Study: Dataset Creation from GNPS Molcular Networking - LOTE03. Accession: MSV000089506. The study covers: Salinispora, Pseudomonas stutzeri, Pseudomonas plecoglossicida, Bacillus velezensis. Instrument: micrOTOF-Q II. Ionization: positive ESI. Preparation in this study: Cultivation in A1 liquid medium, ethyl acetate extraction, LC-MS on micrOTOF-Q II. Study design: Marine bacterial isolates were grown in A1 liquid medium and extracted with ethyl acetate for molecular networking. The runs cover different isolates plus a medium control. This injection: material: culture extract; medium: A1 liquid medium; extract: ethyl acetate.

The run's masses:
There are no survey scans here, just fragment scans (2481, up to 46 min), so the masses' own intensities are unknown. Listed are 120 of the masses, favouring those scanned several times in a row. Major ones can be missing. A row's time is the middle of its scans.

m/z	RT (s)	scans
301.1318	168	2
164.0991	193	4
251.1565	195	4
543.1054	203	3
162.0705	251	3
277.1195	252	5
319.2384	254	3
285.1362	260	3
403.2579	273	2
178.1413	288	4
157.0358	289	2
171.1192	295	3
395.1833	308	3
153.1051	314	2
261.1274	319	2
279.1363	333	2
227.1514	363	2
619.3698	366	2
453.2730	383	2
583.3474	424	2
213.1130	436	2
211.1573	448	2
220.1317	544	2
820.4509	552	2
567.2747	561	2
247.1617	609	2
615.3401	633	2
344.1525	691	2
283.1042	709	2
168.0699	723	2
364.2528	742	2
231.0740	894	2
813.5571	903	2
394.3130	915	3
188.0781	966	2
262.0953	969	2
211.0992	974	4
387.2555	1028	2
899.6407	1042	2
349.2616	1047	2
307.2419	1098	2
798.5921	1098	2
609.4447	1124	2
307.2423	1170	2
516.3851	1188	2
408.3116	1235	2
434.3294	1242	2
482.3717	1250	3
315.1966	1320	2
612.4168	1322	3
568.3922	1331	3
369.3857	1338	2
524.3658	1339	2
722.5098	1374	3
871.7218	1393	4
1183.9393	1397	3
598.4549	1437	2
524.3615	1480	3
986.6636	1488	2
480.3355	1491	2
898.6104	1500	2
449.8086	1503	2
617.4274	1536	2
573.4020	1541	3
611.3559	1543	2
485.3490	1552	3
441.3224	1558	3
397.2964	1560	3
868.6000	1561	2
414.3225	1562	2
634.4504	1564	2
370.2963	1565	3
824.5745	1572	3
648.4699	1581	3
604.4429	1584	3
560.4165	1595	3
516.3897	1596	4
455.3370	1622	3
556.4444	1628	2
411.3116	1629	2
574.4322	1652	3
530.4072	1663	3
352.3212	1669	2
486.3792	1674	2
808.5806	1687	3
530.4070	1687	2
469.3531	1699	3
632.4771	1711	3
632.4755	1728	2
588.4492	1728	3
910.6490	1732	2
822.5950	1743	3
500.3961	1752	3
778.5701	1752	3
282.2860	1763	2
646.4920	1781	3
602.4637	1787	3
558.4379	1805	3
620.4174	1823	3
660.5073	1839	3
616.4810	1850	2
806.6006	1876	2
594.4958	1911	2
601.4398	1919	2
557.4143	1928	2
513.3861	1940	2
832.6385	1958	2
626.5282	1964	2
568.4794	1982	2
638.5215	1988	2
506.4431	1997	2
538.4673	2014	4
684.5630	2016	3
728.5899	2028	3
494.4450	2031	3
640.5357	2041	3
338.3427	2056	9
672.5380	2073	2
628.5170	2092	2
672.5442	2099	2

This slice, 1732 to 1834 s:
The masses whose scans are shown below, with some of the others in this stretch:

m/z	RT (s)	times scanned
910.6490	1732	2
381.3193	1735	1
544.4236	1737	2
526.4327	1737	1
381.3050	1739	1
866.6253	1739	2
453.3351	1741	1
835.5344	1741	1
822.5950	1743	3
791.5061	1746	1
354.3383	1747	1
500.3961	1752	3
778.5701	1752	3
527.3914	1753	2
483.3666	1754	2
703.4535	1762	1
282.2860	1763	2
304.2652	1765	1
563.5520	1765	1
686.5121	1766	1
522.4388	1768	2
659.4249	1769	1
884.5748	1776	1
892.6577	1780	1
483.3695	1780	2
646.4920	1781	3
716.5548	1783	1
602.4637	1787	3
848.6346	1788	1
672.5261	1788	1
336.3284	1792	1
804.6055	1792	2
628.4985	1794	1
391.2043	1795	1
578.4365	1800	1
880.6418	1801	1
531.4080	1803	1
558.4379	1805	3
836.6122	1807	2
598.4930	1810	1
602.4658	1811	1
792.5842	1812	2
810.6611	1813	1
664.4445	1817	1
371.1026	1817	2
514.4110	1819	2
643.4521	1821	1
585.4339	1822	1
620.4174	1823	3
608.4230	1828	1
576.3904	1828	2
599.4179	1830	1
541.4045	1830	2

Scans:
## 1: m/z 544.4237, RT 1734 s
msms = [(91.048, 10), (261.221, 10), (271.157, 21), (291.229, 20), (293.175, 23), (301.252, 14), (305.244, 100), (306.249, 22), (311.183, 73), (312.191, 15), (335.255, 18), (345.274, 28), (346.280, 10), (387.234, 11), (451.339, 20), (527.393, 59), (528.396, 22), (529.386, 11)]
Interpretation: Best ion formula, uncertain: C30H58NO7+.

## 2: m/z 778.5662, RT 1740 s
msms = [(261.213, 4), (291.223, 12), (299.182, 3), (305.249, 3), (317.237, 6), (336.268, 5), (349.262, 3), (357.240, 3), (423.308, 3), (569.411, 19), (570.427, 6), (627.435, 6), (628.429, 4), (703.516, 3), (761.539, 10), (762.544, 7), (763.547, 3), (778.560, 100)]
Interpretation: Neutral losses: NH3 to 761.539.

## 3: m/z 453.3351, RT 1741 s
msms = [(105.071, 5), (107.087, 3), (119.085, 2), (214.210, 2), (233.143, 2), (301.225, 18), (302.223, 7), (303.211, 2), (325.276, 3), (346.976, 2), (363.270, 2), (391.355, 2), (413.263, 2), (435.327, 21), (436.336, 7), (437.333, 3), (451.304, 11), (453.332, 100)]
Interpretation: Neutral losses: H2O to 435.327. Small ions: 107.087 C8H11+.

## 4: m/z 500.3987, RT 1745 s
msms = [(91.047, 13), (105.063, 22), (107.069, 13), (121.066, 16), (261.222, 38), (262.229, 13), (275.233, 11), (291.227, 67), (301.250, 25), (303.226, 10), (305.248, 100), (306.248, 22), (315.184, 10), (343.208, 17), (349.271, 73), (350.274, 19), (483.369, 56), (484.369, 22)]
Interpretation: Best ion formula, uncertain: C28H54NO6+. Some main peaks are unassigned, so the spectrum may be mixed.

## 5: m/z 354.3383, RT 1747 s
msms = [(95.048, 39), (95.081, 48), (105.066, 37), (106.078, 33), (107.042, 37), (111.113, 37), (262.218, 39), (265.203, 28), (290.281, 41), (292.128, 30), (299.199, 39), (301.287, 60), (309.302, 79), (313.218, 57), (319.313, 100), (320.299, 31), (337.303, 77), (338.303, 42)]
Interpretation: Best ion formula, uncertain: C22H44NO2+. This scan alone may not settle the call. Some main peaks are unassigned, so the spectrum may be mixed.

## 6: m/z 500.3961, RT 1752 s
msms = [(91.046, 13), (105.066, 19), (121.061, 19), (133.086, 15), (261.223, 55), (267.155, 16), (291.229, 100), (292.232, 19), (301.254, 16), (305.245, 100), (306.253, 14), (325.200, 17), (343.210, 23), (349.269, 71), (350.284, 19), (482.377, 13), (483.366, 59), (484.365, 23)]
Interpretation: Best ion formula, uncertain: C28H54NO6+. Some main peaks are unassigned, so the spectrum may be mixed.

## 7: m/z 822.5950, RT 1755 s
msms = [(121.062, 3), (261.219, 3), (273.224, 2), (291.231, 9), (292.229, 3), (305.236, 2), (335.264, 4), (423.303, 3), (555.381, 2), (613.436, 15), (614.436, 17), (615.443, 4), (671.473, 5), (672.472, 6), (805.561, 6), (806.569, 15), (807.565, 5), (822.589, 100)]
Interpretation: Neutral losses: NH3 to 805.561.

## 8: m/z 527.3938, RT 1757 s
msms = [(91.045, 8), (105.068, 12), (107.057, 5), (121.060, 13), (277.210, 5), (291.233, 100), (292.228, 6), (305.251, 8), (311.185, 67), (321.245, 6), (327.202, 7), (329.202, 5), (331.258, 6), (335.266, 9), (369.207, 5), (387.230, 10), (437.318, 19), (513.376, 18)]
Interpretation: Best ion formula, uncertain: C30H55O7+. Another ion of the same compound would help confirm this. Estimated probability 0.62.
Assigned peaks:
- 105.068 C8H9+
- 291.233 C19H31O2+
- 305.251 C20H33O2+
- 311.185 C17H27O5+
- 321.245 C20H33O3+
- 513.376 C29H53O7+ loss of CH2

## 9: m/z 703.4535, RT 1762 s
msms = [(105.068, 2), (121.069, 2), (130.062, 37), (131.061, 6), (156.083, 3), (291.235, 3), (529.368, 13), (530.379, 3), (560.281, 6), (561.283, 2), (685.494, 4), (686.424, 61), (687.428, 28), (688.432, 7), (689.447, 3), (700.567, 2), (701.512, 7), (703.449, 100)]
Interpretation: Tentative formulas, best first: C39H63N2O9+ 0.37; C46H59N2O4+ 0.14. Neutral losses: NH3 to 686.424.

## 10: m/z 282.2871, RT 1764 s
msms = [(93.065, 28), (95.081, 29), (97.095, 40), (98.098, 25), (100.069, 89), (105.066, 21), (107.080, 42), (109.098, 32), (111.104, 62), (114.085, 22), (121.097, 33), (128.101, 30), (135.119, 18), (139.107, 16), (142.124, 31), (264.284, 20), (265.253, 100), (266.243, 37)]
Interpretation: Not annotated.

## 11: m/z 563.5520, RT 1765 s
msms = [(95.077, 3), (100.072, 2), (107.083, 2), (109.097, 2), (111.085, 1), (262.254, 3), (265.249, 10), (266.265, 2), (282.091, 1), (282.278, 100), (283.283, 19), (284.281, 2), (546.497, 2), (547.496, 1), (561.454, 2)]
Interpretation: The ion at 282.278 would be the monomer if this is a proton-bound dimer. Tentative formulas, best first: C36H71N2O2+ 0.30.

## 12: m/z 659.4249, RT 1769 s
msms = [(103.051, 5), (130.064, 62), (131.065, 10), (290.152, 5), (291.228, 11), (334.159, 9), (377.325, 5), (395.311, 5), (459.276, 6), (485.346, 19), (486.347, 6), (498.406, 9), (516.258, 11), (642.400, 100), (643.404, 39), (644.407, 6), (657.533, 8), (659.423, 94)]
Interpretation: Tentative formulas, best first: C32H59N4O10+ 0.44; C37H59N2O8+ 0.15. Neutral losses: NH3 to 642.400.

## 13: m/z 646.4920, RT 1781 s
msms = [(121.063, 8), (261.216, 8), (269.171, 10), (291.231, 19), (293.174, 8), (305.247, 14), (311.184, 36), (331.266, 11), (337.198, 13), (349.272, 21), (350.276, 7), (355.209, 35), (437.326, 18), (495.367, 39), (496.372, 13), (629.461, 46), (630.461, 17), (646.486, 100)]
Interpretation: Best ion formula, uncertain: C35H68NO9+. Estimated probability 0.63.
Assigned peaks:
- 291.231 C19H31O2+
- 293.174 C17H25O4+
- 305.247 C20H33O2+
- 311.184 C17H27O5+
- 331.266 C22H35O2+
- 349.272 C22H37O3+
- 629.461 C35H65O9+ loss of NH3
- 646.486 C35H68NO9+ precursor

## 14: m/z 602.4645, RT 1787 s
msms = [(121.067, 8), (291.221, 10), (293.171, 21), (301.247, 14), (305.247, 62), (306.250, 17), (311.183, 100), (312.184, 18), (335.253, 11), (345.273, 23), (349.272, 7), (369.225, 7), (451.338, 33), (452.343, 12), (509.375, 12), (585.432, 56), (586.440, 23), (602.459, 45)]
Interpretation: Best ion formula, uncertain: C33H64NO8+. Estimated probability 0.65.
Assigned peaks:
- 121.067 C8H9O+
- 305.247 C20H33O2+
- 585.432 C33H61O8+ loss of NH3
- 602.459 C33H64NO8+ precursor

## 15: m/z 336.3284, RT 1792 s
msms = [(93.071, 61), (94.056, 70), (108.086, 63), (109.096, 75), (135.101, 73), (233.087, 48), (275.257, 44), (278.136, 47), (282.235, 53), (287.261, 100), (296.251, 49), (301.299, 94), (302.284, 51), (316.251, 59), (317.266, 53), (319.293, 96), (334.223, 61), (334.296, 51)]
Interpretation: Small ions: 135.101 C6H15O3+, 93.071 C7H9+.

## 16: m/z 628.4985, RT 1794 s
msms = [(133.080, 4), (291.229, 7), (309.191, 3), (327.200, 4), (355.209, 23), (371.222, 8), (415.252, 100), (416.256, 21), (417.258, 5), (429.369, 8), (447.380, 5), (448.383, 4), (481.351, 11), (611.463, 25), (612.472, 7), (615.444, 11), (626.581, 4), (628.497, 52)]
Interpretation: Ion C32H70NO10+, likely [M+NH4]+ of C32H66O10; structure open. This scan alone may not settle the call. Estimated probability 0.86.
Assigned peaks:
- 291.229 C19H31O2+
- 327.200 C14H31O8+
- 415.252 C18H39O10+
- 612.472 C31H66NO10+ loss of CH4
- 628.497 C32H70NO10+ precursor
Structure candidates for C32H66O10 [M+NH4]+, most likely first:
- CCCCCCCCCCCCCCOCCOCCOCCOCCOCCOCCOCCOCCOCCO 0.31
- CCCCCCCCCCCCC(C)OCCOCCOCCOCCOCCOCCOCCOCCOCCO (in silico) 0.03
- none of these 0.66

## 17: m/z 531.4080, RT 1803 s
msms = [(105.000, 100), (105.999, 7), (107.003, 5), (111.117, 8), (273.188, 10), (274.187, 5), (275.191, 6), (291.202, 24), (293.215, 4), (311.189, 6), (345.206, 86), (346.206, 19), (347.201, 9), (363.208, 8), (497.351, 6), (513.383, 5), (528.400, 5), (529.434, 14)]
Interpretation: Ion C30H59O5S+, likely [M+H]+ of C30H58O5S; structure open. Estimated probability 0.91. Likely class: Carboxylic acids and derivatives.
Assigned peaks:
- 105.000 C3H5O2S+
- 111.117 C8H15+
- 291.202 C15H31O3S+
- 311.189 C14H31O5S+
- 345.206 C18H33O4S+ loss of C12H26O
Structure candidates for C30H58O5S [M+H]+, most likely first:
- Didodecyl 3,3'-sulphinylbispropionate, CCCCCCCCCCCCOC(=O)CC[S+]([O-])CCC(=O)OCCCCCCCCCCCC 0.21
- CCCCCCCCCCCCOC(=O)CCSCCC(=O)OCCCCCCC(O)CCCCC 0.11
- none of these 0.68

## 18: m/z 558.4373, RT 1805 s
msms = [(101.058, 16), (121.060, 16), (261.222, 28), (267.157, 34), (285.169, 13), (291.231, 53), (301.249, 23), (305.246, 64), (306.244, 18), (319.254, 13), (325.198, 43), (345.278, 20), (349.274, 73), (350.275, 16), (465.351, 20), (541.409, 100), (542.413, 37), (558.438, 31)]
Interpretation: Neutral losses: NH3 to 541.409.

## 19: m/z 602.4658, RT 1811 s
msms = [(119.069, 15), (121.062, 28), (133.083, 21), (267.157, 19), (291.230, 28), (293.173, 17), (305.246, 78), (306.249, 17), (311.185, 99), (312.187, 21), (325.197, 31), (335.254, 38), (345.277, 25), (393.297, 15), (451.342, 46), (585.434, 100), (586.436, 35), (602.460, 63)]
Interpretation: Best ion formula, uncertain: C33H64NO8+. Estimated probability 0.65.
Assigned peaks:
- 119.069 C5H11O3+
- 267.157 C15H23O4+
- 291.230 C19H31O2+
- 293.173 C17H25O4+
- 305.246 C20H33O2+
- 311.185 C17H27O5+
- 585.434 C33H61O8+ loss of NH3
- 602.460 C33H64NO8+ precursor

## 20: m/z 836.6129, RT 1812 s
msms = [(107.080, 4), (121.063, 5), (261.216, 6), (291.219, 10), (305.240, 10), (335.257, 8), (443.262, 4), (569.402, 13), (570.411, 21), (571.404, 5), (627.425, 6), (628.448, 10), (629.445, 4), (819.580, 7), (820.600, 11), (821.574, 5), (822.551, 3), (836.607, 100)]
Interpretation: Neutral losses: NH3 to 819.580.

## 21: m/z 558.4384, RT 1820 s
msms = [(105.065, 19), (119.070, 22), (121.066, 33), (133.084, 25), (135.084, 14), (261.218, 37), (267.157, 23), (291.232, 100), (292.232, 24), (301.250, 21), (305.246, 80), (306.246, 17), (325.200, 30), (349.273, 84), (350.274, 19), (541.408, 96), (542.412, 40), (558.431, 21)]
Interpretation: Neutral losses: NH3 to 541.408. Small ions: 119.070 C5H11O3+.

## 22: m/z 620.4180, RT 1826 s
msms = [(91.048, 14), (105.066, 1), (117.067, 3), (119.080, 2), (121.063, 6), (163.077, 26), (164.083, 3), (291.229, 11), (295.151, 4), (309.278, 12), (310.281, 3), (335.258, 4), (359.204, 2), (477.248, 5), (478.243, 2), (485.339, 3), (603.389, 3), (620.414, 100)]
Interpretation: Neutral losses: NH3 to 603.389. Small ions: 119.080 C4H11N2O2+.

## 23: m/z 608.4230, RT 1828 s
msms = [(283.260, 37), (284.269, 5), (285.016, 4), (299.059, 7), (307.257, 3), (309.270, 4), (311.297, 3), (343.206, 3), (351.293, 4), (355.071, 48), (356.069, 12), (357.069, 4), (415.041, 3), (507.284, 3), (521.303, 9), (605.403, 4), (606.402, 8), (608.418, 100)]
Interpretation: Reads as siloxane background ion. Estimated probability 0.95.

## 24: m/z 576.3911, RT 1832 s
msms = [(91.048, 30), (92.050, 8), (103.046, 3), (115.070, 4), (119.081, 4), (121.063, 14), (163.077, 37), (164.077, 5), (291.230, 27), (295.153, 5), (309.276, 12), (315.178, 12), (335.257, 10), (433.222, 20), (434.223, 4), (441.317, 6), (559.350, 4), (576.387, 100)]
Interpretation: Ion C33H54NO7+, likely [M+NH4]+ of C33H50O7; structure open. Estimated probability 0.73.
Assigned peaks:
- 163.077 C10H11O2+
- 291.230 C19H31O2+
- 295.153 C16H23O5+
- 335.257 C21H35O3+
- 433.222 C24H33O7+ loss of C9H21N
- 576.387 C33H54NO7+ precursor

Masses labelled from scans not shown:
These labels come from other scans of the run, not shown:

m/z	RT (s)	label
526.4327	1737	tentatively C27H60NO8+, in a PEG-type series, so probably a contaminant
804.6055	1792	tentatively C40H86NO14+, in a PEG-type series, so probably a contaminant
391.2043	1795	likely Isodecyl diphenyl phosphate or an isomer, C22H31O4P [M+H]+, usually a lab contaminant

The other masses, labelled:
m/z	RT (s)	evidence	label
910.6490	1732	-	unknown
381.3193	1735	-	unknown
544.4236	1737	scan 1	tentatively C30H58NO7+, in a PEG-type series, so probably a contaminant
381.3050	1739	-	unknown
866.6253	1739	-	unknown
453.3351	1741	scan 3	unknown
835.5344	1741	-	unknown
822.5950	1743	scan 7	unknown
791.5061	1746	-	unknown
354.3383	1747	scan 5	tentatively C22H44NO2+ (the spectrum may be mixed)
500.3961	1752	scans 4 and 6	tentatively C28H54NO6+ (the spectrum may be mixed), in a PEG-type series, so probably a contaminant
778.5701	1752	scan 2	unknown
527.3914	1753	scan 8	tentatively C30H55O7+
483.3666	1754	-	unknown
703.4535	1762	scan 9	unknown
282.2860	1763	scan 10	unknown
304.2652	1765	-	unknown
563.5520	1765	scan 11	unknown
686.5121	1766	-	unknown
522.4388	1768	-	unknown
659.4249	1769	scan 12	unknown
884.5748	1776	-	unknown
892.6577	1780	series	probably an ethoxylated polymer, in a series with steps of C2H4O
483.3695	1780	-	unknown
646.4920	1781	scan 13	tentatively C35H68NO9+
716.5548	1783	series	probably an ethoxylated polymer, in a series with steps of C2H4O
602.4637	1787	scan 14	tentatively C33H64NO8+
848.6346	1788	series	probably an ethoxylated polymer, in a series with steps of C2H4O
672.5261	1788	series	probably an ethoxylated polymer, in a series with steps of C2H4O
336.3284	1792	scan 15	unknown
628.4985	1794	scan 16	probably C32H66O10 [M+NH4]+
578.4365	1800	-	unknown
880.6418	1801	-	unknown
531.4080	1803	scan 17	probably C30H58O5S [M+H]+
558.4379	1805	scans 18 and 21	unknown
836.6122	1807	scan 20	unknown
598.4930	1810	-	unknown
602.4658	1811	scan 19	tentatively C33H64NO8+
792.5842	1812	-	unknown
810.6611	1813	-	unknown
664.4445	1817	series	probably an ethoxylated polymer, in a series with steps of C2H4O
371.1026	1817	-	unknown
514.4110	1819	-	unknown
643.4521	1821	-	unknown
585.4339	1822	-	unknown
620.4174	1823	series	probably an ethoxylated polymer, in a series with steps of C2H4O
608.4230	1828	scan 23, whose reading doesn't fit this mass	unknown
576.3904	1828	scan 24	probably C33H50O7 [M+NH4]+, in a PEG-type series, so probably a contaminant
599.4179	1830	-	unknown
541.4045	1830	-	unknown